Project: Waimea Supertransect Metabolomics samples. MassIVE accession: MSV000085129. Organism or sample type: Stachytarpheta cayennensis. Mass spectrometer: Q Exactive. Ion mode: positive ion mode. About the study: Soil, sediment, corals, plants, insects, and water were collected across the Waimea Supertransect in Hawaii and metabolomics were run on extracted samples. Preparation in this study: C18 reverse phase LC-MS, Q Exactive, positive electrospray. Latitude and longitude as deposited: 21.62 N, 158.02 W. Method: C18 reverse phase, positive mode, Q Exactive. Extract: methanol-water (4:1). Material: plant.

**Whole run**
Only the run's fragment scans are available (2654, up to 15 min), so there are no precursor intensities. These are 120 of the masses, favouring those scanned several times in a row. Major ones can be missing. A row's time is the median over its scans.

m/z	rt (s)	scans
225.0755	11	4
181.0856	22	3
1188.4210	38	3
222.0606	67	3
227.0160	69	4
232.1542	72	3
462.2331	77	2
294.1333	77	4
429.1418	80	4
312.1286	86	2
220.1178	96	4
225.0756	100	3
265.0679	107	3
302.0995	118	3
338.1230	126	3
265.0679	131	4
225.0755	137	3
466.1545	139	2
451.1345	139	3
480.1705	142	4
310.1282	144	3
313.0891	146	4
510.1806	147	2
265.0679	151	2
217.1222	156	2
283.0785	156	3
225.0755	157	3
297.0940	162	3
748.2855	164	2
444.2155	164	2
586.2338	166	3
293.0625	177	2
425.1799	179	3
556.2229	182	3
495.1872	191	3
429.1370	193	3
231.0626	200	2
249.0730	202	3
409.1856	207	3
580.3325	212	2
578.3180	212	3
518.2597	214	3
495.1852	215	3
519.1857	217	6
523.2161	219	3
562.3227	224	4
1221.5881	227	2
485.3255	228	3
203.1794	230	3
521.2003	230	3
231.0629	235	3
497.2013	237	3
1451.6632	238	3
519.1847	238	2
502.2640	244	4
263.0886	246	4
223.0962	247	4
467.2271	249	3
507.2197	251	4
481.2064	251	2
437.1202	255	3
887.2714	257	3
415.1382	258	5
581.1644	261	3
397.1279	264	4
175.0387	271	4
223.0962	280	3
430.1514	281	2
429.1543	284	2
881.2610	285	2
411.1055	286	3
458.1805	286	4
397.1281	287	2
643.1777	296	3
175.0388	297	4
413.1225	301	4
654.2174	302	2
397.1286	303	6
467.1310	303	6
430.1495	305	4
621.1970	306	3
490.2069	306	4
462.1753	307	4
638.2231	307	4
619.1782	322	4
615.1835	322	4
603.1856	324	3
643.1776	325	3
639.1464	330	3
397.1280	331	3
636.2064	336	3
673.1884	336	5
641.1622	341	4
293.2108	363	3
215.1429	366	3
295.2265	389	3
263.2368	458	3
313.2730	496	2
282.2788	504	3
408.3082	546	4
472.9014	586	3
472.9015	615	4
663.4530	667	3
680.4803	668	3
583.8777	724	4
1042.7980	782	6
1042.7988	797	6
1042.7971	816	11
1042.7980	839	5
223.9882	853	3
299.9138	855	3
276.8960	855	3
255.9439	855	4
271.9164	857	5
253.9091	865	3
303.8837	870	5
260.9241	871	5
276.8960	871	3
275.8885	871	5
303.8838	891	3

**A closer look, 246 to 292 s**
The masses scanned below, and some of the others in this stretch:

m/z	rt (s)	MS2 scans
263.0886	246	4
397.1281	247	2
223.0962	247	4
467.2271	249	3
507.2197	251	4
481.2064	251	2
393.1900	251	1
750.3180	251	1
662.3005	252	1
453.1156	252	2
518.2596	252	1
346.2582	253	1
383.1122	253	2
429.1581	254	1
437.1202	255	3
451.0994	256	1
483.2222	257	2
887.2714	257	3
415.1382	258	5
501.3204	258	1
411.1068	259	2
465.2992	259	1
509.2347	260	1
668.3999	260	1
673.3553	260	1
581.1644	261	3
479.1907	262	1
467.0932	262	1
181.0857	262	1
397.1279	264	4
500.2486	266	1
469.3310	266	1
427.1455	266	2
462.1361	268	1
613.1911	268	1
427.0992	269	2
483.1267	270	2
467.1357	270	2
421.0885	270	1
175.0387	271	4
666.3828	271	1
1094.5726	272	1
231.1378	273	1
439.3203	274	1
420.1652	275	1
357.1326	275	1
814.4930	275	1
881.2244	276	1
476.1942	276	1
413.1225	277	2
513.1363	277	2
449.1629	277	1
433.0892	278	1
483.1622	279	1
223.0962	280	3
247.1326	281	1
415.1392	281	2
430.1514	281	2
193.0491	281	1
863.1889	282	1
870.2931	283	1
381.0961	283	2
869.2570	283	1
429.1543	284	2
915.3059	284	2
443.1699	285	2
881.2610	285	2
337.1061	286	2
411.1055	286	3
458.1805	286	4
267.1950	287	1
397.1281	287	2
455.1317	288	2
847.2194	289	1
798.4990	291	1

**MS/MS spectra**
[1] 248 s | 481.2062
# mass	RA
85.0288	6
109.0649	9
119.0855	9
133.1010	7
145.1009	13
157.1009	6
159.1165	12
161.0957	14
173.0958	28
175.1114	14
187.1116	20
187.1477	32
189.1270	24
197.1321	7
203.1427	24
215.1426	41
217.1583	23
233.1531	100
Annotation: The ion is C24H33O10+.
Assigned peaks: m/z 85.0288 C4H5O2+; m/z 109.0649 C7H9O+; m/z 119.0855 C9H11+; m/z 133.1010 C10H13+; m/z 145.1009 C11H13+; m/z 157.1009 C12H13+; m/z 159.1165 C12H15+; m/z 161.0957 C11H13O+; m/z 173.0958 C12H13O+; m/z 175.1114 C12H15O+; m/z 187.1116 C13H15O+; m/z 187.1477 C14H19+; m/z 189.1270 C13H17O+; m/z 197.1321 C15H17+; m/z 203.1427 C14H19O+; m/z 215.1426 C15H19O+; m/z 217.1583 C15H21O+; m/z 233.1531 C15H21O2+

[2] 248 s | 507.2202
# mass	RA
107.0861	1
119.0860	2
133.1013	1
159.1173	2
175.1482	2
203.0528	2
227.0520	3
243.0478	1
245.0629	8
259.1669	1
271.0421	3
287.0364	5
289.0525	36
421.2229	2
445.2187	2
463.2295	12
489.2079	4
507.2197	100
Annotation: Likely formula C24H36O10 ([M+Na]+, ion C24H36NaO10+). Likely class: Prenol lipids.
Assigned peaks: m/z 119.0860 C9H11+; m/z 159.1173 C12H15+; m/z 175.1482 C13H19+; m/z 203.0528 C6H12NaO6+; m/z 227.0520 C8H12NaO6+; m/z 245.0629 C8H14NaO7+; m/z 271.0421 C9H12NaO8+; m/z 289.0525 C9H14NaO9+; m/z 421.2229 C23H33O7+ (loss of CH3NaO3); m/z 445.2187 C23H34NaO7+ (loss of CH2O3); m/z 463.2295 C23H36NaO8+ (loss of CO2); m/z 507.2197 C24H36NaO10+ precursor

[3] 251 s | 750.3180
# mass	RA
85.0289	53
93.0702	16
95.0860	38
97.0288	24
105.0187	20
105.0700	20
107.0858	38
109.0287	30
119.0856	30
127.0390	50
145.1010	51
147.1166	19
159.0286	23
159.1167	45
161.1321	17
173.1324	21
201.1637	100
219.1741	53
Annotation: Likely formula C33H48O18 ([M+NH4]+, ion C33H52NO18+).
Assigned peaks: m/z 85.0289 C4H5O2+; m/z 93.0702 C7H9+; m/z 95.0860 C7H11+; m/z 97.0288 C5H5O2+; m/z 105.0187 C3H5O4+; m/z 105.0700 C8H9+; m/z 107.0858 C8H11+; m/z 109.0287 C6H5O2+; m/z 119.0856 C9H11+; m/z 127.0390 C6H7O3+; m/z 145.1010 C11H13+; m/z 147.1166 C11H15+; m/z 159.0286 C6H7O5+; m/z 159.1167 C12H15+; m/z 161.1321 C12H17+; m/z 173.1324 C13H17+; m/z 201.1637 C15H21+; m/z 219.1741 C15H23O+

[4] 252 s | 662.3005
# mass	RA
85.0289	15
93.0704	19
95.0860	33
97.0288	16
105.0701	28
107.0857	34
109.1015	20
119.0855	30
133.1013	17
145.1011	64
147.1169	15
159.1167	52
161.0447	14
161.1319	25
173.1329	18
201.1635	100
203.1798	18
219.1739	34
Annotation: Ranked ion formulas (unconfirmed): C30H48NO15+ 0.54. Top candidate: [M+NH4]+ of C30H44O15. Under C30H48NO15+: assigned product ions: 219.1739 C15H23O+, 203.1798 C15H23+, 201.1635 C15H21+, 173.1329 C13H17+, 161.1319 C12H17+, 161.0447 C6H9O5+, 159.1167 C12H15+, 147.1169 C11H15+, 145.1011 C11H13+, 133.1013 C10H13+, 119.0855 C9H11+, 109.1015 C8H13+, 107.0857 C8H11+, 105.0701 C8H9+, 97.0288 C5H5O2+, 95.0860 C7H11+, 93.0704 C7H9+, 85.0289 C4H5O2+.

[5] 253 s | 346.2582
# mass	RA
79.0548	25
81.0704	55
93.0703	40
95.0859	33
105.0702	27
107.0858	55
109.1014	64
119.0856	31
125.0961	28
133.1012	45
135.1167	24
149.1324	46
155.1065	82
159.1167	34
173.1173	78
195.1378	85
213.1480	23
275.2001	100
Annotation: Likely formula C18H32O5 ([M+NH4]+, ion C18H36NO5+). Likely class: Fatty Acyls.
Assigned peaks: m/z 79.0548 C6H7+; m/z 81.0704 C6H9+; m/z 93.0703 C7H9+; m/z 95.0859 C7H11+; m/z 105.0702 C8H9+; m/z 107.0858 C8H11+; m/z 109.1014 C8H13+; m/z 119.0856 C9H11+; m/z 125.0961 C8H13O+; m/z 133.1012 C10H13+; m/z 135.1167 C10H15+; m/z 149.1324 C11H17+; m/z 155.1065 C9H15O2+; m/z 159.1167 C12H15+; m/z 173.1173 C9H17O3+; m/z 213.1480 C12H21O3+; m/z 275.2001 C18H27O2+

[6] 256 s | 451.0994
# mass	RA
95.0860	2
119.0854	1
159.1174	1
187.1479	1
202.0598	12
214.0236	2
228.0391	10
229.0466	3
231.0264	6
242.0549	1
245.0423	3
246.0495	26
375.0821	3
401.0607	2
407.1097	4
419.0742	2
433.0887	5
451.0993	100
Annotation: Likely formula C22H20O9 ([M+Na]+, ion C22H20NaO9+).
Assigned peaks: m/z 95.0860 C7H11+; m/z 119.0854 C9H11+; m/z 159.1174 C12H15+; m/z 202.0598 C10H11NaO3+•; m/z 228.0391 C11H9NaO4+•; m/z 229.0466 C11H10NaO4+; m/z 231.0264 C10H8NaO5+; m/z 245.0423 C11H10NaO5+; m/z 246.0495 C11H11NaO5+•; m/z 407.1097 C21H20NaO7+ (loss of CO2); m/z 419.0742 C21H16NaO8+ (loss of CH4O); m/z 433.0887 C22H18NaO8+ (loss of H2O); m/z 451.0993 C22H20NaO9+ precursor

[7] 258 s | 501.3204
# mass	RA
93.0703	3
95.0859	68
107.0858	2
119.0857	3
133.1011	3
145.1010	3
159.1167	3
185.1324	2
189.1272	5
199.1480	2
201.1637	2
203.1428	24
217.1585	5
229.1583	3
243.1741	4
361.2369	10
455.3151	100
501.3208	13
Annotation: The ion is C30H45O6+.
Assigned peaks: m/z 95.0859 C7H11+; m/z 189.1272 C13H17O+; m/z 203.1428 C14H19O+; m/z 217.1585 C15H21O+; m/z 361.2369 C22H33O4+; m/z 455.3151 C29H43O4+ (loss of CH2O2); m/z 501.3208 C30H45O6+ precursor

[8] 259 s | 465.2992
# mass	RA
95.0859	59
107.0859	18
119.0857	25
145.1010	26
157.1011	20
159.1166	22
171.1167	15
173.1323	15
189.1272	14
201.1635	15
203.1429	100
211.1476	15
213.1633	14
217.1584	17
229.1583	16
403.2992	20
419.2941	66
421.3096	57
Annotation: Tentative composition C30H41O4+.
Assigned peaks: m/z 95.0859 C7H11+; m/z 107.0859 C8H11+; m/z 119.0857 C9H11+; m/z 145.1010 C11H13+; m/z 157.1011 C12H13+; m/z 159.1166 C12H15+; m/z 171.1167 C13H15+; m/z 173.1323 C13H17+; m/z 189.1272 C13H17O+; m/z 201.1635 C15H21+; m/z 203.1429 C14H19O+; m/z 211.1476 C16H19+; m/z 213.1633 C16H21+; m/z 217.1584 C15H21O+; m/z 229.1583 C16H21O+; m/z 403.2992 C29H39O+ (loss of CH2O3); m/z 419.2941 C29H39O2+ (loss of CH2O2); m/z 421.3096 C29H41O2+ (loss of CO2)

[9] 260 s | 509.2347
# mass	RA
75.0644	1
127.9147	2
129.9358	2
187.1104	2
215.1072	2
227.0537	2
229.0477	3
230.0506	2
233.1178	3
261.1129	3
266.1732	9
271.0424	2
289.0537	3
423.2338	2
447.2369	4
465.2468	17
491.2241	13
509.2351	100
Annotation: Likely formula C24H38O10 ([M+Na]+, ion C24H38NaO10+).
Assigned peaks: m/z 187.1104 C11H16NaO+; m/z 215.1072 C14H15O2+; m/z 227.0537 C8H12NaO6+; m/z 229.0477 C11H10NaO4+; m/z 233.1178 C14H17O3+; m/z 261.1129 C15H17O4+; m/z 271.0424 C9H12NaO8+; m/z 289.0537 C9H14NaO9+; m/z 447.2369 C23H36NaO7+ (loss of CH2O3); m/z 465.2468 C23H38NaO8+ (loss of CO2); m/z 491.2241 C24H36NaO9+ (loss of H2O); m/z 509.2351 C24H38NaO10+ precursor

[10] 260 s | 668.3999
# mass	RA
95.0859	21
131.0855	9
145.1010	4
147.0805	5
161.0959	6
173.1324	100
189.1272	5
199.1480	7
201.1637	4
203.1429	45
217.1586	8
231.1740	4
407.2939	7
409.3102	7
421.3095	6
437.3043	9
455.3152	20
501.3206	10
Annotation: Likely formula C35H54O11 ([M+NH4]+, ion C35H58NO11+).
Assigned peaks: m/z 95.0859 C7H11+; m/z 131.0855 C10H11+; m/z 145.1010 C11H13+; m/z 147.0805 C10H11O+; m/z 161.0959 C11H13O+; m/z 173.1324 C13H17+; m/z 189.1272 C13H17O+; m/z 199.1480 C15H19+; m/z 201.1637 C15H21+; m/z 203.1429 C14H19O+; m/z 217.1586 C15H21O+; m/z 231.1740 C16H23O+; m/z 409.3102 C28H41O2+; m/z 455.3152 C29H43O4+; m/z 501.3206 C30H45O6+

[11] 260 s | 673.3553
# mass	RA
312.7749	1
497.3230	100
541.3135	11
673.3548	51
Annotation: Appears at about the same time as scan 10, and the two masses fit one molecule, C35H54O11, as [M+NH4]+ there and [M+Na]+ here. That would make the ion C35H54NaO11+.
Assigned peaks: m/z 497.3230 C29H46NaO5+; m/z 541.3135 C30H46NaO7+; m/z 673.3548 C35H54NaO11+ precursor

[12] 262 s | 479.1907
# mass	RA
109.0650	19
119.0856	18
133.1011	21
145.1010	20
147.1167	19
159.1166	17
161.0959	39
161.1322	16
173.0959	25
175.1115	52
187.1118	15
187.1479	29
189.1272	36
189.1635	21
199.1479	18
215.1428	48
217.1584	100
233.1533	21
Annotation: Tentative composition C24H31O10+. This ion alone may not settle the call.
Assigned peaks: m/z 109.0650 C7H9O+; m/z 119.0856 C9H11+; m/z 133.1011 C10H13+; m/z 145.1010 C11H13+; m/z 147.1167 C11H15+; m/z 159.1166 C12H15+; m/z 161.0959 C11H13O+; m/z 161.1322 C12H17+; m/z 173.0959 C12H13O+; m/z 175.1115 C12H15O+; m/z 187.1118 C13H15O+; m/z 187.1479 C14H19+; m/z 189.1272 C13H17O+; m/z 189.1635 C14H21+; m/z 199.1479 C15H19+; m/z 215.1428 C15H19O+; m/z 217.1584 C15H21O+; m/z 233.1533 C15H21O2+

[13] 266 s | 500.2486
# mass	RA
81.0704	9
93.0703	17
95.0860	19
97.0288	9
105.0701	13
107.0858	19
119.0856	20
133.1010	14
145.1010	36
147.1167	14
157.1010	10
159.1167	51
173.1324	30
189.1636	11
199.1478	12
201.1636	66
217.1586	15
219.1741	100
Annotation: Likely formula C24H34O10 ([M+NH4]+, ion C24H38NO10+).
Assigned peaks: m/z 81.0704 C6H9+; m/z 93.0703 C7H9+; m/z 95.0860 C7H11+; m/z 97.0288 C5H5O2+; m/z 105.0701 C8H9+; m/z 107.0858 C8H11+; m/z 119.0856 C9H11+; m/z 133.1010 C10H13+; m/z 145.1010 C11H13+; m/z 147.1167 C11H15+; m/z 157.1010 C12H13+; m/z 159.1167 C12H15+; m/z 173.1324 C13H17+; m/z 189.1636 C14H21+; m/z 199.1478 C15H19+; m/z 201.1636 C15H21+; m/z 217.1586 C15H21O+; m/z 219.1741 C15H23O+

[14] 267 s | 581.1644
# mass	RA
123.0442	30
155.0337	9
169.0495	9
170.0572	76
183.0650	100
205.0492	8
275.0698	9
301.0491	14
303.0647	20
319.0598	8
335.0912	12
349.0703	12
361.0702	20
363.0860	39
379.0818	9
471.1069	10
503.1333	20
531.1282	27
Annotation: Likely formula C30H28O12 ([M+H]+, ion C30H29O12+).
Assigned peaks: m/z 123.0442 C7H7O2+; m/z 155.0337 C7H7O4+; m/z 169.0495 C8H9O4+; m/z 170.0572 C8H10O4+•; m/z 183.0650 C9H11O4+; m/z 205.0492 C11H9O4+; m/z 275.0698 C18H11O3+; m/z 303.0647 C19H11O4+; m/z 319.0598 C19H11O5+; m/z 335.0912 C20H15O5+; m/z 349.0703 C20H13O6+; m/z 361.0702 C21H13O6+; m/z 363.0860 C21H15O6+; m/z 379.0818 C21H15O7+; m/z 471.1069 C27H19O8+; m/z 503.1333 C28H23O9+ (loss of C2H6O3); m/z 531.1282 C29H23O10+

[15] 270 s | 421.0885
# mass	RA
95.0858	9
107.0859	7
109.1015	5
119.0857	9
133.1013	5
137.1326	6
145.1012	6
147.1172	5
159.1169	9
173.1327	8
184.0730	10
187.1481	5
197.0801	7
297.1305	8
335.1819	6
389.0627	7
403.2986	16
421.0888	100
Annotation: Precursor loses CH4O to 389.0627. Low-mass fragments fit 173.1327 C13H17+, 159.1169 C12H15+, 147.1172 C11H15+, 145.1012 C11H13+, 137.1326 C10H17+, 133.1013 C10H13+, 119.0857 C9H11+, 109.1015 C8H13+, 107.0859 C8H11+, 95.0858 C7H11+.

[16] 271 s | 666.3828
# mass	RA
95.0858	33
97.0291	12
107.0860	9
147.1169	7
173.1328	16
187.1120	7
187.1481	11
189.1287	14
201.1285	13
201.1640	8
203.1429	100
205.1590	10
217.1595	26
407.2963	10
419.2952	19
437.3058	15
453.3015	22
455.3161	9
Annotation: Low-mass fragments fit 173.1328 C13H17+, 147.1169 C11H15+, 107.0860 C8H11+, 95.0858 C7H11+.

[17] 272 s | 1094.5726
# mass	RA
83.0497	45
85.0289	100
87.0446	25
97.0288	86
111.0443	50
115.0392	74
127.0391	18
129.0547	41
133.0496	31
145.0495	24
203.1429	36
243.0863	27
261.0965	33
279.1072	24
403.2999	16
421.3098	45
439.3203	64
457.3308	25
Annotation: Likely formula C52H84O23 ([M+NH4]+, ion C52H88NO23+).
Assigned peaks: m/z 83.0497 C5H7O+; m/z 85.0289 C4H5O2+; m/z 87.0446 C4H7O2+; m/z 97.0288 C5H5O2+; m/z 111.0443 C6H7O2+; m/z 115.0392 C5H7O3+; m/z 127.0391 C6H7O3+; m/z 129.0547 C6H9O3+; m/z 133.0496 C5H9O4+; m/z 145.0495 C6H9O4+; m/z 203.1429 C14H19O+; m/z 243.0863 C11H15O6+; m/z 261.0965 C11H17O7+; m/z 279.1072 C11H19O8+; m/z 403.2999 C29H39O+; m/z 421.3098 C29H41O2+; m/z 439.3203 C29H43O3+; m/z 457.3308 C29H45O4+

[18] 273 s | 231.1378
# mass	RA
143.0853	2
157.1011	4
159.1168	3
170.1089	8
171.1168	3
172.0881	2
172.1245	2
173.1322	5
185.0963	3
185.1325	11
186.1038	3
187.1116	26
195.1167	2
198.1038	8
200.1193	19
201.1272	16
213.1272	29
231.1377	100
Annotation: The ion is C15H19O2+.
Assigned peaks: m/z 143.0853 C11H11+ (loss of C4H8O2); m/z 157.1011 C12H13+ (loss of C3H6O2); m/z 159.1168 C12H15+ (loss of C3H4O2); m/z 170.1089 C13H14+•; m/z 171.1168 C13H15+ (loss of C2H4O2); m/z 173.1322 C13H17+ (loss of C2H2O2); m/z 185.0963 C13H13O+ (loss of C2H6O); m/z 185.1325 C14H17+ (loss of CH2O2); m/z 186.1038 C13H14O+•; m/z 187.1116 C13H15O+ (loss of C2H4O); m/z 195.1167 C15H15+ (loss of 2 H2O); m/z 198.1038 C14H14O+•; m/z 200.1193 C14H16O+•; m/z 201.1272 C14H17O+ (loss of CH2O); m/z 213.1272 C15H17O+ (loss of H2O); m/z 231.1377 C15H19O2+ precursor

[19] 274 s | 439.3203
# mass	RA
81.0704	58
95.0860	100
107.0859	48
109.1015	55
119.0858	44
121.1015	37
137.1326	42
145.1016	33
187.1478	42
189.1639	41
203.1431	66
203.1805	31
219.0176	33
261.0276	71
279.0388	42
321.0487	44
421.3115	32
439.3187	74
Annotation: The ion is C29H43O3+.
Assigned peaks: m/z 81.0704 C6H9+; m/z 95.0860 C7H11+; m/z 107.0859 C8H11+; m/z 109.1015 C8H13+; m/z 119.0858 C9H11+; m/z 121.1015 C9H13+; m/z 137.1326 C10H17+; m/z 145.1016 C11H13+; m/z 187.1478 C14H19+; m/z 189.1639 C14H21+; m/z 203.1431 C14H19O+; m/z 203.1805 C15H23+; m/z 421.3115 C29H41O2+ (loss of H2O); m/z 439.3187 C29H43O3+ precursor

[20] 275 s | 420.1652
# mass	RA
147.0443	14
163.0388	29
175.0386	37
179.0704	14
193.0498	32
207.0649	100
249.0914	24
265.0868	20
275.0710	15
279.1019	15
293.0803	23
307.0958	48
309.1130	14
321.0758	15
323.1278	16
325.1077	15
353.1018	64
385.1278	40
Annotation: Likely formula C21H22O8 ([M+NH4]+, ion C21H26NO8+).
Assigned peaks: m/z 147.0443 C9H7O2+; m/z 163.0388 C9H7O3+; m/z 175.0386 C10H7O3+; m/z 179.0704 C10H11O3+; m/z 193.0498 C10H9O4+; m/z 207.0649 C11H11O4+; m/z 275.0710 C18H11O3+; m/z 279.1019 C18H15O3+; m/z 293.0803 C18H13O4+; m/z 307.0958 C19H15O4+; m/z 309.1130 C19H17O4+; m/z 321.0758 C19H13O5+; m/z 323.1278 C20H19O4+; m/z 325.1077 C19H17O5+; m/z 353.1018 C20H17O6+; m/z 385.1278 C21H21O7+ (loss of H2O + NH3)

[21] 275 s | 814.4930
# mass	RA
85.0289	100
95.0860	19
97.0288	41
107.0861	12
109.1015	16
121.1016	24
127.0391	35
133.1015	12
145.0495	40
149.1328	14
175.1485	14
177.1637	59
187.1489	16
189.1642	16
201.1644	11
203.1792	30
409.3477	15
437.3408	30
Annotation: Likely formula C42H68O14 ([M+NH4]+, ion C42H72NO14+).
Assigned peaks: m/z 85.0289 C4H5O2+; m/z 95.0860 C7H11+; m/z 97.0288 C5H5O2+; m/z 107.0861 C8H11+; m/z 109.1015 C8H13+; m/z 121.1016 C9H13+; m/z 127.0391 C6H7O3+; m/z 133.1015 C10H13+; m/z 145.0495 C6H9O4+; m/z 149.1328 C11H17+; m/z 175.1485 C13H19+; m/z 177.1637 C13H21+; m/z 187.1489 C14H19+; m/z 189.1642 C14H21+; m/z 201.1644 C15H21+; m/z 203.1792 C15H23+; m/z 409.3477 C29H45O+; m/z 437.3408 C30H45O2+
Chance of each structure for C42H68O14 [M+NH4]+: CC1(C)CCC2(C(=O)OC3OC(CO)C(OC4OC(CO)C(O)C(O)C4O)C(O)C3O)C(O)CC3(C)C(=CCC4C5(C)CCC(O)C(C)(C)C5CCC43C)C2C1 6%; CC1(C)CCC2(C(=O)O)CCC3(C)C(=CCC4C5(C)CCC(OC6OC(CO)C(O)C(O)C6OC6OC(CO)C(O)C(O)C6O)C(C)(CO)C5CCC43C)C2C1 5%; none of these 89%

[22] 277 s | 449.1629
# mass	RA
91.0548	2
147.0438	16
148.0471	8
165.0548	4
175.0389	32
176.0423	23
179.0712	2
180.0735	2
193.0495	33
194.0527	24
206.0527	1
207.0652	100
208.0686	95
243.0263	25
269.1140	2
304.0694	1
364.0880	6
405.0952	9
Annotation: Tentative composition C22H26NO9+. What was isolated is the M+1 isotope of that ion.

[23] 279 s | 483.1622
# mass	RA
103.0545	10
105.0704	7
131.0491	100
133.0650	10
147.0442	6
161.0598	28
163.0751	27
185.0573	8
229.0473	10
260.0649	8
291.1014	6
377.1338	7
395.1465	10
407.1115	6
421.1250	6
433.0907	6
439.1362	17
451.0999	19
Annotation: Likely formula C24H28O9 ([M+Na]+, ion C24H28NaO9+). A better scan would help confirm this.
Assigned peaks: m/z 103.0545 C8H7+; m/z 105.0704 C8H9+; m/z 131.0491 C9H7O+; m/z 133.0650 C9H9O+; m/z 147.0442 C9H7O2+; m/z 161.0598 C10H9O2+; m/z 163.0751 C10H11O2+; m/z 185.0573 C10H10NaO2+; m/z 229.0473 C11H10NaO4+; m/z 291.1014 C19H15O3+; m/z 395.1465 C21H24NaO6+ (loss of C3H4O3); m/z 407.1115 C21H20NaO7+ (loss of C3H8O2); m/z 421.1250 C22H22NaO7+ (loss of C2H6O2); m/z 439.1362 C22H24NaO8+ (loss of C2H4O)
Chance of each structure for C24H28O9 [M+Na]+: COc1cc(C(O)C(COC(C)=O)Oc2ccc(C=CCOC(C)=O)cc2OC)ccc1O 40%; COc1cc(C(O)C(COC(C)=O)Oc2ccc(C=CCOC(C)=O)cc2)cc(OC)c1O 3%; none of these 57%

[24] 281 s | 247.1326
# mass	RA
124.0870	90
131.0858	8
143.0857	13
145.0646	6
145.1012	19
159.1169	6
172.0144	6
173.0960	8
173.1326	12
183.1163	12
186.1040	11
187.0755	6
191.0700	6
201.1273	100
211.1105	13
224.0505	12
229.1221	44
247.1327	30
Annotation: The ion is C15H19O3+.
Assigned peaks: m/z 131.0858 C10H11+; m/z 143.0857 C11H11+; m/z 145.0646 C10H9O+; m/z 145.1012 C11H13+; m/z 159.1169 C12H15+ (loss of C3H4O3); m/z 173.0960 C12H13O+ (loss of C3H6O2); m/z 173.1326 C13H17+ (loss of C2H2O3); m/z 183.1163 C14H15+ (loss of CH2O2 + H2O); m/z 186.1040 C13H14O+•; m/z 187.0755 C12H11O2+ (loss of C3H8O); m/z 191.0700 C11H11O3+ (loss of C4H8); m/z 201.1273 C14H17O+ (loss of CH2O2); m/z 229.1221 C15H17O2+ (loss of H2O); m/z 247.1327 C15H19O3+ precursor

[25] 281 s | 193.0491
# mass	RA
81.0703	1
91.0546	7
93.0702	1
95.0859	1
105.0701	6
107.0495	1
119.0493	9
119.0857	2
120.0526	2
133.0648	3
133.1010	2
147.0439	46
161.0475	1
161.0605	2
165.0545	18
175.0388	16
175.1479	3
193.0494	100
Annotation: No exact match. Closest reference: Caffeic acid, O=C(O)C=Cc1ccc(O)c(O)c1 ([M+H-H2O]+ 163.0390), shifted by +30.0106 (+CH2O). That gives C10H9O4+. The scaffold is a hypothesis.
Assigned peaks: m/z 91.0546 C7H7+; m/z 107.0495 C7H7O+ (loss of C3H2O3); m/z 119.0493 C8H7O+ (loss of C2H2O3); m/z 147.0439 C9H7O2+ (loss of CH2O2); m/z 165.0545 C9H9O3+ (loss of CO); m/z 175.0388 C10H7O3+ (loss of H2O); m/z 193.0494 C10H9O4+ precursor

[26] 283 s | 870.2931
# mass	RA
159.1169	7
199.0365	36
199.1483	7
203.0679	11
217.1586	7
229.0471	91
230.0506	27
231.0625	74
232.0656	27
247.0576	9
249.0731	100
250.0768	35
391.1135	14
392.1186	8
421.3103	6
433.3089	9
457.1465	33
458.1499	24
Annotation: Low-mass fragments fit 159.1169 C12H15+.

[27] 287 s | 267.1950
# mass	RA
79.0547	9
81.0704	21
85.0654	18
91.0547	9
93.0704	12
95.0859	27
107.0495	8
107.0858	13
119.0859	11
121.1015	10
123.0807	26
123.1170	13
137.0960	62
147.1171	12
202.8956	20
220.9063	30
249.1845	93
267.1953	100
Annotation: Likely formula C16H26O3 ([M+H]+, ion C16H27O3+).
Assigned peaks: m/z 79.0547 C6H7+; m/z 81.0704 C6H9+; m/z 85.0654 C5H9O+; m/z 91.0547 C7H7+; m/z 93.0704 C7H9+; m/z 95.0859 C7H11+; m/z 107.0495 C7H7O+; m/z 107.0858 C8H11+; m/z 119.0859 C9H11+; m/z 121.1015 C9H13+; m/z 123.0807 C8H11O+; m/z 123.1170 C9H15+; m/z 137.0960 C9H13O+; m/z 147.1171 C11H15+; m/z 249.1845 C16H25O2+ (loss of H2O); m/z 267.1953 C16H27O3+ precursor
Chance of each structure for C16H26O3 [M+H]+: 9-(5-propylfuran-2-yl)nonanoic acid, CCCc1ccc(CCCCCCCCC(=O)O)o1 24%; 5-Butyl-2-furanoctanoic acid, CCCCc1ccc(CCCCCCCC(=O)O)o1 13%; none of these 63%

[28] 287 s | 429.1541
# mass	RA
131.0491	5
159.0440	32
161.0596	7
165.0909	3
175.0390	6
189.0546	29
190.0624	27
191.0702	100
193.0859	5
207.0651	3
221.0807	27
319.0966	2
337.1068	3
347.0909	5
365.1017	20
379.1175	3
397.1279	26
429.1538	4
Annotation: Likely formula C23H24O8 ([M+H]+, ion C23H25O8+).
Assigned peaks: m/z 131.0491 C9H7O+; m/z 159.0440 C10H7O2+; m/z 161.0596 C10H9O2+; m/z 175.0390 C10H7O3+; m/z 189.0546 C11H9O3+; m/z 190.0624 C11H10O3+•; m/z 191.0702 C11H11O3+; m/z 193.0859 C11H13O3+; m/z 221.0807 C12H13O4+; m/z 347.0909 C21H15O5+; m/z 365.1017 C21H17O6+; m/z 397.1279 C22H21O7+ (loss of CH4O); m/z 429.1538 C23H25O8+ precursor
Chance of each structure for C23H24O8 [M+H]+: COC(=O)C=Cc1ccc(OCOc2ccc(C=CC(=O)OC)cc2OC)c(OC)c1 18%; COC(=O)C=Cc1cc(OC)c2c(c1)C(C(=O)OC)C(c1ccc(OC)c(OC)c1)O2 7%; none of these 75%

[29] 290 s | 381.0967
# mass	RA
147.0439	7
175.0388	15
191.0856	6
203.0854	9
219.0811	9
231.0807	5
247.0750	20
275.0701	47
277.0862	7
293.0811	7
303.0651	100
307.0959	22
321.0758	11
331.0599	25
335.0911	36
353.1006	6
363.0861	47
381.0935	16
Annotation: The ion is C21H17O7+.
Assigned peaks: m/z 147.0439 C9H7O2+; m/z 175.0388 C10H7O3+; m/z 191.0856 C15H11+; m/z 203.0854 C16H11+; m/z 219.0811 C16H11O+; m/z 231.0807 C17H11O+; m/z 247.0750 C17H11O2+; m/z 275.0701 C18H11O3+; m/z 277.0862 C18H13O3+; m/z 293.0811 C18H13O4+ (loss of C3H4O3); m/z 303.0651 C19H11O4+ (loss of C2H6O3); m/z 307.0959 C19H15O4+ (loss of C2H2O3); m/z 321.0758 C19H13O5+ (loss of C2H4O2); m/z 331.0599 C20H11O5+; m/z 335.0911 C20H15O5+ (loss of CH2O2); m/z 363.0861 C21H15O6+ (loss of H2O); m/z 381.0935 C21H17O7+ precursor

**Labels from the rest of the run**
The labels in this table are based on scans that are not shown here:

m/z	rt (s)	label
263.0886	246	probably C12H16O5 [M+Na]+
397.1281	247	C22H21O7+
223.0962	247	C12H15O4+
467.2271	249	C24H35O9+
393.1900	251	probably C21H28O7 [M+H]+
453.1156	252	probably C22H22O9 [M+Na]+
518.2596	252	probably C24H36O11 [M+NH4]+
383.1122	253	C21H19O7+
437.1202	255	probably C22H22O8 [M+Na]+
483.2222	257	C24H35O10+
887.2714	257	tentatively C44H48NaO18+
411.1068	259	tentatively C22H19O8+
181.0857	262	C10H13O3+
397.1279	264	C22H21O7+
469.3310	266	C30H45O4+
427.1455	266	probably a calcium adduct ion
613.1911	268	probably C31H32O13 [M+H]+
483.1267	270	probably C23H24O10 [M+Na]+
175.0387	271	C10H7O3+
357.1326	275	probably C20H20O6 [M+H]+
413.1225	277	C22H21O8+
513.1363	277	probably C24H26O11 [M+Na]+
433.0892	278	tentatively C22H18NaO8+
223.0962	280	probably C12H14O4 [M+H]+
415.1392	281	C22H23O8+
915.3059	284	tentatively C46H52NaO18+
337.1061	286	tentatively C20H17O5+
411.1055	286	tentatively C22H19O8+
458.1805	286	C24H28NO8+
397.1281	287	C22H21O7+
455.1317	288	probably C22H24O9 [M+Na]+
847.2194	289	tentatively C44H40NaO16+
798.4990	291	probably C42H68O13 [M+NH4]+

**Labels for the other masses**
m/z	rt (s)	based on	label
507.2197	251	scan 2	probably C24H36O10 [M+Na]+
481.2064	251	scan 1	C24H33O10+
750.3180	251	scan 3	probably C33H48O18 [M+NH4]+
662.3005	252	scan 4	unknown
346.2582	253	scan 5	probably C18H32O5 [M+NH4]+
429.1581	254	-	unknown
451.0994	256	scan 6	probably C22H20O9 [M+Na]+
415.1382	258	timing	probably [M+H]+ of the molecule that gives 437.1202 (C22H22O8)
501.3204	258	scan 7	C30H45O6+
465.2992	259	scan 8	tentatively C30H41O4+
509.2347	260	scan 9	probably C24H38O10 [M+Na]+
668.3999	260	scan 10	probably C35H54O11 [M+NH4]+
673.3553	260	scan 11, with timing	probably [M+Na]+ of the molecule that gives 668.3999 (C35H54O11)
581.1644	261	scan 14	probably C30H28O12 [M+H]+
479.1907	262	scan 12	tentatively C24H31O10+
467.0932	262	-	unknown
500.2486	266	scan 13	probably C24H34O10 [M+NH4]+
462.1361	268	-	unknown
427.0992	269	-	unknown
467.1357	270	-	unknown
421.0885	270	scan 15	unknown
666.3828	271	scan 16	unknown
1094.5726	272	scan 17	probably C52H84O23 [M+NH4]+
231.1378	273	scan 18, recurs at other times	C15H19O2+ (perhaps background, or a peak's tail)
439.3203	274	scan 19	C29H43O3+
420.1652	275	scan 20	probably C21H22O8 [M+NH4]+
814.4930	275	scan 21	probably C42H68O14 [M+NH4]+
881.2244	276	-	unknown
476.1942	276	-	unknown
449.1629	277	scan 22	perhaps an isotope peak of C22H26NO9+
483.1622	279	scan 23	probably C24H28O9 [M+Na]+
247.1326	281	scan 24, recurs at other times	C15H19O3+ (perhaps background, or a peak's tail)
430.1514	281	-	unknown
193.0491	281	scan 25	C10H9O4+
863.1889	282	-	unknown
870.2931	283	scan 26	unknown
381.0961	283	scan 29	C21H17O7+
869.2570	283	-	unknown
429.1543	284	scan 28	probably C23H24O8 [M+H]+
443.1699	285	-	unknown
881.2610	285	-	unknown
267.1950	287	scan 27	probably C16H26O3 [M+H]+

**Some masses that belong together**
- At 255 s, 2 masses probably come from one molecule, C22H22O8: 437.1202 [M+Na]+ and 415.1382 [M+H]+.
- At 260 s, 2 masses probably come from one molecule, C35H54O11: 668.3999 [M+NH4]+ and 673.3553 [M+Na]+.